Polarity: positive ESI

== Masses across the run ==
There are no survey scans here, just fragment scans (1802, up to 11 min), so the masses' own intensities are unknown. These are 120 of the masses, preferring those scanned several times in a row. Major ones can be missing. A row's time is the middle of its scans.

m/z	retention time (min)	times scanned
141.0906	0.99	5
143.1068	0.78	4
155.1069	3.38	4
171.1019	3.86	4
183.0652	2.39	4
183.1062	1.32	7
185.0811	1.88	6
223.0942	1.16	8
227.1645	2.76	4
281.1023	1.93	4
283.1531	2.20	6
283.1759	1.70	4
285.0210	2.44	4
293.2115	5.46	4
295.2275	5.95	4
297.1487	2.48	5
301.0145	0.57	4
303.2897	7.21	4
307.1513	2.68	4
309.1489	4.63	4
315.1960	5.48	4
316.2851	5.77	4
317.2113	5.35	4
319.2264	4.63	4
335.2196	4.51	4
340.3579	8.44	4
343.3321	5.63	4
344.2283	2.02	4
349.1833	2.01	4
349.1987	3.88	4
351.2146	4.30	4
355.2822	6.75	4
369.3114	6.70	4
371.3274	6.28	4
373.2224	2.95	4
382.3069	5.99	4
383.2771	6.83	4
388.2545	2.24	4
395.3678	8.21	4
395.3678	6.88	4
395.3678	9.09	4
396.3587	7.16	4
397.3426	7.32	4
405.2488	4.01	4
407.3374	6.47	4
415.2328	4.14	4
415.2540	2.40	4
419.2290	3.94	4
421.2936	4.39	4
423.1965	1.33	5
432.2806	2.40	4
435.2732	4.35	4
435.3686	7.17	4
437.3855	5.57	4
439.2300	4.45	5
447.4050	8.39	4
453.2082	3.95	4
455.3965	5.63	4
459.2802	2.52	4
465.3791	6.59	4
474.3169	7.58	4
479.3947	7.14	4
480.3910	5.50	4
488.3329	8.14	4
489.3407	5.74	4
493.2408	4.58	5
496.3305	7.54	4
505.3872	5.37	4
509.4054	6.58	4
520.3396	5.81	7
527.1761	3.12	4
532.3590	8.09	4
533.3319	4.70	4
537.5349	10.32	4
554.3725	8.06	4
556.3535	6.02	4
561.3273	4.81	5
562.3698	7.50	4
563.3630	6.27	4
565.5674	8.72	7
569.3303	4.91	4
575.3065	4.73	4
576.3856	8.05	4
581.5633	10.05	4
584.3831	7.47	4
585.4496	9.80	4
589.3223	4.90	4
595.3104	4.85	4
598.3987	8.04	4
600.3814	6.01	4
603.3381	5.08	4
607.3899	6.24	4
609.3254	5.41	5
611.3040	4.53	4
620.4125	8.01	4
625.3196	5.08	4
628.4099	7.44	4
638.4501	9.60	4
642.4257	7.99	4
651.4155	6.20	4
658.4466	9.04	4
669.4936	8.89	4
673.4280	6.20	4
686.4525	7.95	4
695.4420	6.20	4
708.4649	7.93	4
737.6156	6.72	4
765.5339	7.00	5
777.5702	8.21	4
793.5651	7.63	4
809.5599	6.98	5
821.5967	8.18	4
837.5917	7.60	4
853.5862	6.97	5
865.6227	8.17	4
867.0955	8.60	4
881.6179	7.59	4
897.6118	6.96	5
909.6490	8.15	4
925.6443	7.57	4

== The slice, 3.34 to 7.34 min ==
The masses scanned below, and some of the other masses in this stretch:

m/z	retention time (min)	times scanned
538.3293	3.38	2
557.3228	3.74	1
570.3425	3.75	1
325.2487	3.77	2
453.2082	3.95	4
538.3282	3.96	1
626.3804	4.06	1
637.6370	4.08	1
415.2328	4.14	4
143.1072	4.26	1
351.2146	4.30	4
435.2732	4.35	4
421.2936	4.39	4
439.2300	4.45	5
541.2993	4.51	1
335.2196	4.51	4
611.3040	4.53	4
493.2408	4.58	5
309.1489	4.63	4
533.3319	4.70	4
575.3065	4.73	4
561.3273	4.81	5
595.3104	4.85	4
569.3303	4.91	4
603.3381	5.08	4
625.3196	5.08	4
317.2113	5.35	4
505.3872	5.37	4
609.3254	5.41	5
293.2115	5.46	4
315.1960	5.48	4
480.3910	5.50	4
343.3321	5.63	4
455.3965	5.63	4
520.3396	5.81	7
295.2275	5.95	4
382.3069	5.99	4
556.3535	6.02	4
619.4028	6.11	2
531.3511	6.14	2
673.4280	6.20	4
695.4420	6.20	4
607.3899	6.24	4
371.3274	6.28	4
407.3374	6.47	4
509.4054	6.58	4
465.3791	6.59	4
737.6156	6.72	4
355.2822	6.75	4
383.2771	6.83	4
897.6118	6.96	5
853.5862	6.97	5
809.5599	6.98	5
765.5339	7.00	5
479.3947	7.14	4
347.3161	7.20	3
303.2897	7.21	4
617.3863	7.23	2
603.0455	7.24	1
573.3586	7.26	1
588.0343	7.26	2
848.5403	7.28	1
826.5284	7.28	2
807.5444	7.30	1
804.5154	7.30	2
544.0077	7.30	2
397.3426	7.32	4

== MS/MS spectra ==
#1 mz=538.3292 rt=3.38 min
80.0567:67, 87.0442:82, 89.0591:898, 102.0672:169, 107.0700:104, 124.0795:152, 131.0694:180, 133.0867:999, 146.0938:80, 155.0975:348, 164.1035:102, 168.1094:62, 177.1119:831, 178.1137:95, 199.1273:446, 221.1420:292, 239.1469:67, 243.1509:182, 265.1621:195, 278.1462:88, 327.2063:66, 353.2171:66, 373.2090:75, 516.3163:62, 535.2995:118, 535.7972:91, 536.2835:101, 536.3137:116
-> Low-mass fragments fit 107.0700 C4H11O3+, 89.0591 C4H9O2+, 87.0442 C4H7O2+. No confident formula. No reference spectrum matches.

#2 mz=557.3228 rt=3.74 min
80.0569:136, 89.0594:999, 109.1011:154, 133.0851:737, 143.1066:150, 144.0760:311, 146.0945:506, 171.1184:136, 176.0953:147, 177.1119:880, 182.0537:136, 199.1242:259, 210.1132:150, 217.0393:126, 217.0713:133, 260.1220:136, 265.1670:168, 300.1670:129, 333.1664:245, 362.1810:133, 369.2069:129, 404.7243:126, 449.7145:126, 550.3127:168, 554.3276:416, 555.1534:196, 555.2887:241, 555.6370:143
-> Low-mass fragments fit 144.0760 C5H10N3O2+, 143.1066 C8H15O2+, 109.1011 C8H13+, 89.0594 C4H9O2+. No confident formula. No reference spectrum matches.

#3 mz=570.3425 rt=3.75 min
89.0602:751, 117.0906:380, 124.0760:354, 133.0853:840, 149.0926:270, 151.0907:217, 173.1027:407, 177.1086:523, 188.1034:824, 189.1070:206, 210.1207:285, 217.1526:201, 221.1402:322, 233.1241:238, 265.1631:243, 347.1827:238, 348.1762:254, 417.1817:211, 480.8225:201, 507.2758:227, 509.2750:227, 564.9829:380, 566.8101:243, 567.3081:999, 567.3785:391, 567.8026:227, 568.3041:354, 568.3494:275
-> Low-mass fragments fit 173.1027 C6H13N4O2+, 124.0760 C7H10NO+, 117.0906 C6H13O2+, 89.0602 C4H9O2+. No confident formula. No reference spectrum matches.

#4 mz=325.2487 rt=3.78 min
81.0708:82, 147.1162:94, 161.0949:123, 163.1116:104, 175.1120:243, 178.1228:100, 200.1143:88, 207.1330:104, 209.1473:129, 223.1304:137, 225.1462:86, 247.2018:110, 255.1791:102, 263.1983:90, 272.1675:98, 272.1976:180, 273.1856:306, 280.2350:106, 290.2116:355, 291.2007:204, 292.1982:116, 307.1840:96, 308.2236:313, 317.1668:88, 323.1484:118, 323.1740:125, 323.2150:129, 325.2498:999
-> Tentative composition C18H33N2O3+.

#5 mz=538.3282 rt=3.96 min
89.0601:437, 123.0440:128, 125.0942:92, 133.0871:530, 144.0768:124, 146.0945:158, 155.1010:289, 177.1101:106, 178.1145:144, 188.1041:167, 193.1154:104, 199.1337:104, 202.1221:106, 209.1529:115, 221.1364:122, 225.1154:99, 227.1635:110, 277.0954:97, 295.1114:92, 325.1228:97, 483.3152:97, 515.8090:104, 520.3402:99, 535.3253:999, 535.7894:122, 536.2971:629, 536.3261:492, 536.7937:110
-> Low-mass fragments fit 123.0440 C7H7O2+, 89.0601 C4H9O2+. No confident formula. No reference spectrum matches.

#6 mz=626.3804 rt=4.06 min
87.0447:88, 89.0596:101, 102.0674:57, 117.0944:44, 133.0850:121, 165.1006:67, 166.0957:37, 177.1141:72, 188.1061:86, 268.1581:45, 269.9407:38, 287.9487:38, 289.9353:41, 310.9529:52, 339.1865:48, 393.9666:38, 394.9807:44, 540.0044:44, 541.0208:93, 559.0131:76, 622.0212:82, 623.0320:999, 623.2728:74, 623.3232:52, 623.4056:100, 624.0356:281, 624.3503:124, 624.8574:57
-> Low-mass fragments fit 89.0596 C4H9O2+, 87.0447 C4H7O2+. No confident formula. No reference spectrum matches.

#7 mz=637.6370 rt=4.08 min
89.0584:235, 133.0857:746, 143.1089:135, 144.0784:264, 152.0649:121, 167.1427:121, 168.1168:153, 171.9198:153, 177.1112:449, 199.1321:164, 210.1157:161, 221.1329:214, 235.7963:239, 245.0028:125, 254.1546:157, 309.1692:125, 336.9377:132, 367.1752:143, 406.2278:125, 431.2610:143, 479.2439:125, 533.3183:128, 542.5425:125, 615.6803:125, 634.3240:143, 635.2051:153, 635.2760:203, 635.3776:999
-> Low-mass fragments fit 167.1427 C11H19O+, 133.0857 C6H13O3+. No confident formula. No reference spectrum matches.

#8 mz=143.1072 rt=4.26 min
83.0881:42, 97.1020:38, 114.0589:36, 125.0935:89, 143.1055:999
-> Tentative composition C8H15O2+.

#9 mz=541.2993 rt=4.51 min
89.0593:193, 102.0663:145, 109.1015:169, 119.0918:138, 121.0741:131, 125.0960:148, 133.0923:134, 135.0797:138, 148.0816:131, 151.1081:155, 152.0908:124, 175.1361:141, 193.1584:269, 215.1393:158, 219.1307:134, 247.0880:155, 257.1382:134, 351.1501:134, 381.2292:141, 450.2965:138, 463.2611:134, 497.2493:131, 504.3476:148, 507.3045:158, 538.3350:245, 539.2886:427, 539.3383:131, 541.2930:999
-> Low-mass fragments fit 125.0960 C8H13O+, 109.1015 C8H13+, 89.0593 C4H9O2+. No confident formula. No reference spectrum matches.

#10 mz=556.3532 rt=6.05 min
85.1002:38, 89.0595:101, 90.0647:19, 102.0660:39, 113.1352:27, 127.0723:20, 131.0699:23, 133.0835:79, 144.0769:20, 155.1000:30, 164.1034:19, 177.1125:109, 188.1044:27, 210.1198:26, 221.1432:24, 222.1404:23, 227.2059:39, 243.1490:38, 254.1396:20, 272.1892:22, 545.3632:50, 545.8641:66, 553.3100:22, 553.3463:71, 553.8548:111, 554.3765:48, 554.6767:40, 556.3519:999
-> Low-mass fragments fit 131.0699 C6H11O3+, 102.0660 C3H8N3O+, 89.0595 C4H9O2+. No confident formula. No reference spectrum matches.

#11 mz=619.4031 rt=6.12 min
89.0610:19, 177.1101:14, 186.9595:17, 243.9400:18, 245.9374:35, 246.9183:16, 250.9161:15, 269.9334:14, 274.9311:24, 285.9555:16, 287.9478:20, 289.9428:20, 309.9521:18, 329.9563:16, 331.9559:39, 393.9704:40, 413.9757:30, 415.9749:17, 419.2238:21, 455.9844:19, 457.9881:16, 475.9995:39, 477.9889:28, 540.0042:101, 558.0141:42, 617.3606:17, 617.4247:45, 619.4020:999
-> Tentative composition C30H60NaO11+. A better scan would help confirm this.

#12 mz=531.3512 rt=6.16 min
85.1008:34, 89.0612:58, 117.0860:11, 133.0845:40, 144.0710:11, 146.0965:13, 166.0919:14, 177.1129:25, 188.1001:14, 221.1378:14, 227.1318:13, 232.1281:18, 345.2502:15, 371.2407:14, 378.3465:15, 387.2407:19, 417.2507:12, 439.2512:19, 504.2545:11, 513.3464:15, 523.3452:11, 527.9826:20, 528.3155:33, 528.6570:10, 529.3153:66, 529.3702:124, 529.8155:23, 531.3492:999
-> Tentative composition C26H52NaO9+. This ion alone may not settle the call.

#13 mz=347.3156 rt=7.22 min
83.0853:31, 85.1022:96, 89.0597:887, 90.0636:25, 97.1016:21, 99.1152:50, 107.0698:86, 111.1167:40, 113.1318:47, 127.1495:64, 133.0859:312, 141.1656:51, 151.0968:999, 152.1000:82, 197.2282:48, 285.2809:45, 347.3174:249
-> Likely 2-[2-(2-tetradecoxyethoxy)ethoxy]ethanol, CCCCCCCCCCCCCCOCCOCCOCCO or a close isomer (C20H42O4, [M+H]+). Confidence 0.73.
Peaks: 107.0698 C4H11O3+; 113.1318 C8H17+; 151.0968 C6H15O4+; 347.3174 C20H43O4+ precursor

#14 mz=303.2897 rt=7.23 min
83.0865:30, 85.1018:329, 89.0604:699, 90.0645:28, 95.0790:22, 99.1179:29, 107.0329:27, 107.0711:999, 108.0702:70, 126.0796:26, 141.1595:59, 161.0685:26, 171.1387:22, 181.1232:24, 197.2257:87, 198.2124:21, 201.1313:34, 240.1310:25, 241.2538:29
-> Tentative composition C18H39O3+. A better scan would help confirm this. Confidence 0.77.
Peaks: 85.1018 C6H13+; 107.0711 C4H11O3+; 197.2257 C14H29+
Chance of each structure for C18H38O3 [M+H]+: 2-(2-tetradecoxyethoxy)ethanol, CCCCCCCCCCCCCCOCCOCCO, p=10%; 2-methoxy-3-tetradecoxypropan-1-ol, CCCCCCCCCCCCCCOCC(CO)OC, p=6%; 2-(2-tetradecan-4-yloxyethoxy)ethanol, CCCCCCCCCCC(CCC)OCCOCCO, p=5%; 2-(2-tetradecan-7-yloxyethoxy)ethanol, CCCCCCCC(CCCCCC)OCCOCCO, p=3%; 2-[2-(8-ethyldodecan-6-yloxy)ethoxy]ethanol, CCCCCC(CC(CC)CCCC)OCCOCCO, p=3%; something else, p=73%

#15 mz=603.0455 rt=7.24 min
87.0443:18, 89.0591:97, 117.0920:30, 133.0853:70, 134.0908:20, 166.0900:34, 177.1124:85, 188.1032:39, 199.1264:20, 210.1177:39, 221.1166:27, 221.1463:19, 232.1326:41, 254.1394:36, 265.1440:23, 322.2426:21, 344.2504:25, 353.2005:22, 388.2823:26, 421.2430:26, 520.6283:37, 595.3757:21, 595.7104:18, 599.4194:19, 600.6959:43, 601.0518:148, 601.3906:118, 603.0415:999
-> Low-mass fragments fit 89.0591 C4H9O2+, 87.0443 C4H7O2+. No confident formula. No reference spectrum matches.

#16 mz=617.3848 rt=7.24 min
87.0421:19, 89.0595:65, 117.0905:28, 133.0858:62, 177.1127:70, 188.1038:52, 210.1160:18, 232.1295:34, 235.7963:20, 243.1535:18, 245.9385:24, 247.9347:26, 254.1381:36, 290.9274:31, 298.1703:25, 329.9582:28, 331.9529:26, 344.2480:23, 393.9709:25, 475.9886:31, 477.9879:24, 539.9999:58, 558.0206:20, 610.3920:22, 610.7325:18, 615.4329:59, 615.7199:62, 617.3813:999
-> Low-mass fragments fit 133.0858 C6H13O3+, 89.0595 C4H9O2+. No confident formula. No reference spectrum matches.

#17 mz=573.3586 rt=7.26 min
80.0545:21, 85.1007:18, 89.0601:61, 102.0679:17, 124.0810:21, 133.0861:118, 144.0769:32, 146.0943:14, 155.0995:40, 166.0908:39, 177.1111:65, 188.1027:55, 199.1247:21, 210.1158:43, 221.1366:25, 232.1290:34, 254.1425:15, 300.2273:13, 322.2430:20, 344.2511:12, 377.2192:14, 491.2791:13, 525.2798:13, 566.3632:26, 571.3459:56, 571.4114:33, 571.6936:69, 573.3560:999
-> Low-mass fragments fit 133.0861 C6H13O3+, 89.0601 C4H9O2+, 85.1007 C6H13+. No confident formula. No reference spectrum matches.

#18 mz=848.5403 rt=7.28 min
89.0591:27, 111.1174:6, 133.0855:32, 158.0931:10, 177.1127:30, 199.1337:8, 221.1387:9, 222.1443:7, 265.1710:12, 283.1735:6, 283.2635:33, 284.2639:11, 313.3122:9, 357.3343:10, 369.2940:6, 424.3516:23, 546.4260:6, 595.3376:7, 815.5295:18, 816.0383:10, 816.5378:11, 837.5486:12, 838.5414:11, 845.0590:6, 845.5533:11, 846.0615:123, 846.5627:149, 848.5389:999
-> Low-mass fragments fit 133.0855 C6H13O3+, 89.0591 C4H9O2+. No confident formula. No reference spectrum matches.

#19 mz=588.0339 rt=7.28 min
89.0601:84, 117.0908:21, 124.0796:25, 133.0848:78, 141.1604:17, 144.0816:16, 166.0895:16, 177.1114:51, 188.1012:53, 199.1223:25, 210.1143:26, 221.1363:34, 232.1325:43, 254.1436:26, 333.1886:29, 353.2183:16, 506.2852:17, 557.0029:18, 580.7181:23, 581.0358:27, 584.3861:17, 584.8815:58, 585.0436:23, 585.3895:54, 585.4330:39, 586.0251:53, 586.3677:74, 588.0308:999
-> Low-mass fragments fit 117.0908 C6H13O2+, 89.0601 C4H9O2+. No confident formula. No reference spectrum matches.

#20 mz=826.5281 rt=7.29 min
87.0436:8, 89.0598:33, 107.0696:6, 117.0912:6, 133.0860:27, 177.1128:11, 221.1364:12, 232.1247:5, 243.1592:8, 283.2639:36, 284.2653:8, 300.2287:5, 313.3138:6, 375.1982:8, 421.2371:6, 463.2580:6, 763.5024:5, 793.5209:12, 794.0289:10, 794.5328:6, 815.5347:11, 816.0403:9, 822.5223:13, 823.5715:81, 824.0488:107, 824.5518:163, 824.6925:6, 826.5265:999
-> Low-mass fragments fit 133.0860 C6H13O3+, 89.0598 C4H9O2+. No confident formula. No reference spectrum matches.

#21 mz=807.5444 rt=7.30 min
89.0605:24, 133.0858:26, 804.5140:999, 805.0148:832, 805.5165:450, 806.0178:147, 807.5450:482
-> Tentative composition C40H80NaO14+. This ion alone may not settle the call.

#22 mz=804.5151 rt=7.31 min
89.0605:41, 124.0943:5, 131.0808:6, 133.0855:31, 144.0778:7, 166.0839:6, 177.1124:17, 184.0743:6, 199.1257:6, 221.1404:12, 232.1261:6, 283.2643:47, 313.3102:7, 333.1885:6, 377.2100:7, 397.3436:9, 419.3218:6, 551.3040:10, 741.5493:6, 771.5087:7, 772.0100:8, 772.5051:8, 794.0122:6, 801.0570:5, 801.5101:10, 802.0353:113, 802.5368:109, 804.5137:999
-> Low-mass fragments fit 133.0855 C6H13O3+, 131.0808 C5H11N2O2+. No confident formula. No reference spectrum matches.

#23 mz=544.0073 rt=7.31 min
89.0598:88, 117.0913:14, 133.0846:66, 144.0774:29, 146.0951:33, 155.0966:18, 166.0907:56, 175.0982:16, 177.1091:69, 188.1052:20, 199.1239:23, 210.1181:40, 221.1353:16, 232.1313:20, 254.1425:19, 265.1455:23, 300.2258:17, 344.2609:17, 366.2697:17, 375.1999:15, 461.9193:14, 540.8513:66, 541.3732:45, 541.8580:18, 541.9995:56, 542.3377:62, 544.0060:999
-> Low-mass fragments fit 117.0913 C6H13O2+, 89.0598 C4H9O2+. No confident formula. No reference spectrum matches.

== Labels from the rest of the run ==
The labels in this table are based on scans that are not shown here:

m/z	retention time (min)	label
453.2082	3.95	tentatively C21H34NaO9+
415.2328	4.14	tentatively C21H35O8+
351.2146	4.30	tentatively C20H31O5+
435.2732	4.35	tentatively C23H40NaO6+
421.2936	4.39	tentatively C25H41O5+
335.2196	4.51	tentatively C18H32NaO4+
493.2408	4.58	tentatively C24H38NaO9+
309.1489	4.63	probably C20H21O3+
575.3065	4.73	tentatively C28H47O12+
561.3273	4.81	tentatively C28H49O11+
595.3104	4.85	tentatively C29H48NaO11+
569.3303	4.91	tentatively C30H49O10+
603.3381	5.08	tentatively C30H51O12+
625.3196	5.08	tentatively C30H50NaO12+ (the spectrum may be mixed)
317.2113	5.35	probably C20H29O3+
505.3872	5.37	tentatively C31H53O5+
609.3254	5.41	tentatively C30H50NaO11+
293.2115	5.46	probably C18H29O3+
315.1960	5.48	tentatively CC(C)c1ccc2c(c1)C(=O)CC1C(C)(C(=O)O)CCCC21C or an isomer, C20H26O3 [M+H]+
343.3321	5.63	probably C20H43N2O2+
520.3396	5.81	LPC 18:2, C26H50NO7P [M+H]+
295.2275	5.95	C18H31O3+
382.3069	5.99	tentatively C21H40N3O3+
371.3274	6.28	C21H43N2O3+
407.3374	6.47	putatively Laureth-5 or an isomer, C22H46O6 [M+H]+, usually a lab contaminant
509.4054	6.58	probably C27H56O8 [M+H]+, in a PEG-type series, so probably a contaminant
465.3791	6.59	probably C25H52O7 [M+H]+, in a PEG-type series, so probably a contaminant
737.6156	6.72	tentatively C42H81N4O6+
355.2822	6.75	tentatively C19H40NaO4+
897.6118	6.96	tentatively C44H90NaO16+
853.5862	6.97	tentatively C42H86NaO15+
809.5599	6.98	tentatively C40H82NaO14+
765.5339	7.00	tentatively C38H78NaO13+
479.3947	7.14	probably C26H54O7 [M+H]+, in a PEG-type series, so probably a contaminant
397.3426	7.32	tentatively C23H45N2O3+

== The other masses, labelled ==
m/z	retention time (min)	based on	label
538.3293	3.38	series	probably a PEG-type polymer or detergent, in a series 44.026 Da apart in neutral mass
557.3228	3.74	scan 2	no label
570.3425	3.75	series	probably a PEG-type polymer or detergent, in a series 44.026 Da apart in neutral mass
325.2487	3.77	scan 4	tentatively C18H33N2O3+
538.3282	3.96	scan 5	no label
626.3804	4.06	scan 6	no label
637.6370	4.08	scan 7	no label
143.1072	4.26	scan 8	tentatively C8H15O2+
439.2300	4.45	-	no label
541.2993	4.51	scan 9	no label
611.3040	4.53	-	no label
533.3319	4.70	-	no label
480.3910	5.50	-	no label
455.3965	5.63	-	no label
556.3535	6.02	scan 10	no label
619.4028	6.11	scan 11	tentatively C30H60NaO11+
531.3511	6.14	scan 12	tentatively C26H52NaO9+
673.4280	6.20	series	probably a PEG-type polymer or detergent, in a series 44.026 Da apart in neutral mass
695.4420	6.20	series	probably a PEG-type polymer or detergent, in a series 44.026 Da apart in neutral mass
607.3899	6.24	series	probably a PEG-type polymer or detergent, in a series 44.026 Da apart in neutral mass
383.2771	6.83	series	probably a PEG-type polymer or detergent, in a series 44.026 Da apart in neutral mass
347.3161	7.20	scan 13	likely 2-[2-(2-tetradecoxyethoxy)ethoxy]ethanol or an isomer, C20H42O4 [M+H]+, usually a lab contaminant
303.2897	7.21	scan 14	tentatively C18H39O3+, in a PEG-type series, so probably a contaminant
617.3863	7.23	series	probably a PEG-type polymer or detergent, in a series 44.026 Da apart in neutral mass
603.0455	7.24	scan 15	no label
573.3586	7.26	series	probably a PEG-type polymer or detergent, in a series 44.026 Da apart in neutral mass
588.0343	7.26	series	probably a PEG-type polymer or detergent, in a series 44.026 Da apart in neutral mass
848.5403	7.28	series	probably a PEG-type polymer or detergent, in a series 44.026 Da apart in neutral mass
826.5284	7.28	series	probably a PEG-type polymer or detergent, in a series 44.026 Da apart in neutral mass
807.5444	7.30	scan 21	tentatively C40H80NaO14+
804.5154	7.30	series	probably a PEG-type polymer or detergent, in a series 44.026 Da apart in neutral mass
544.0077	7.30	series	probably a PEG-type polymer or detergent, in a series 44.026 Da apart in neutral mass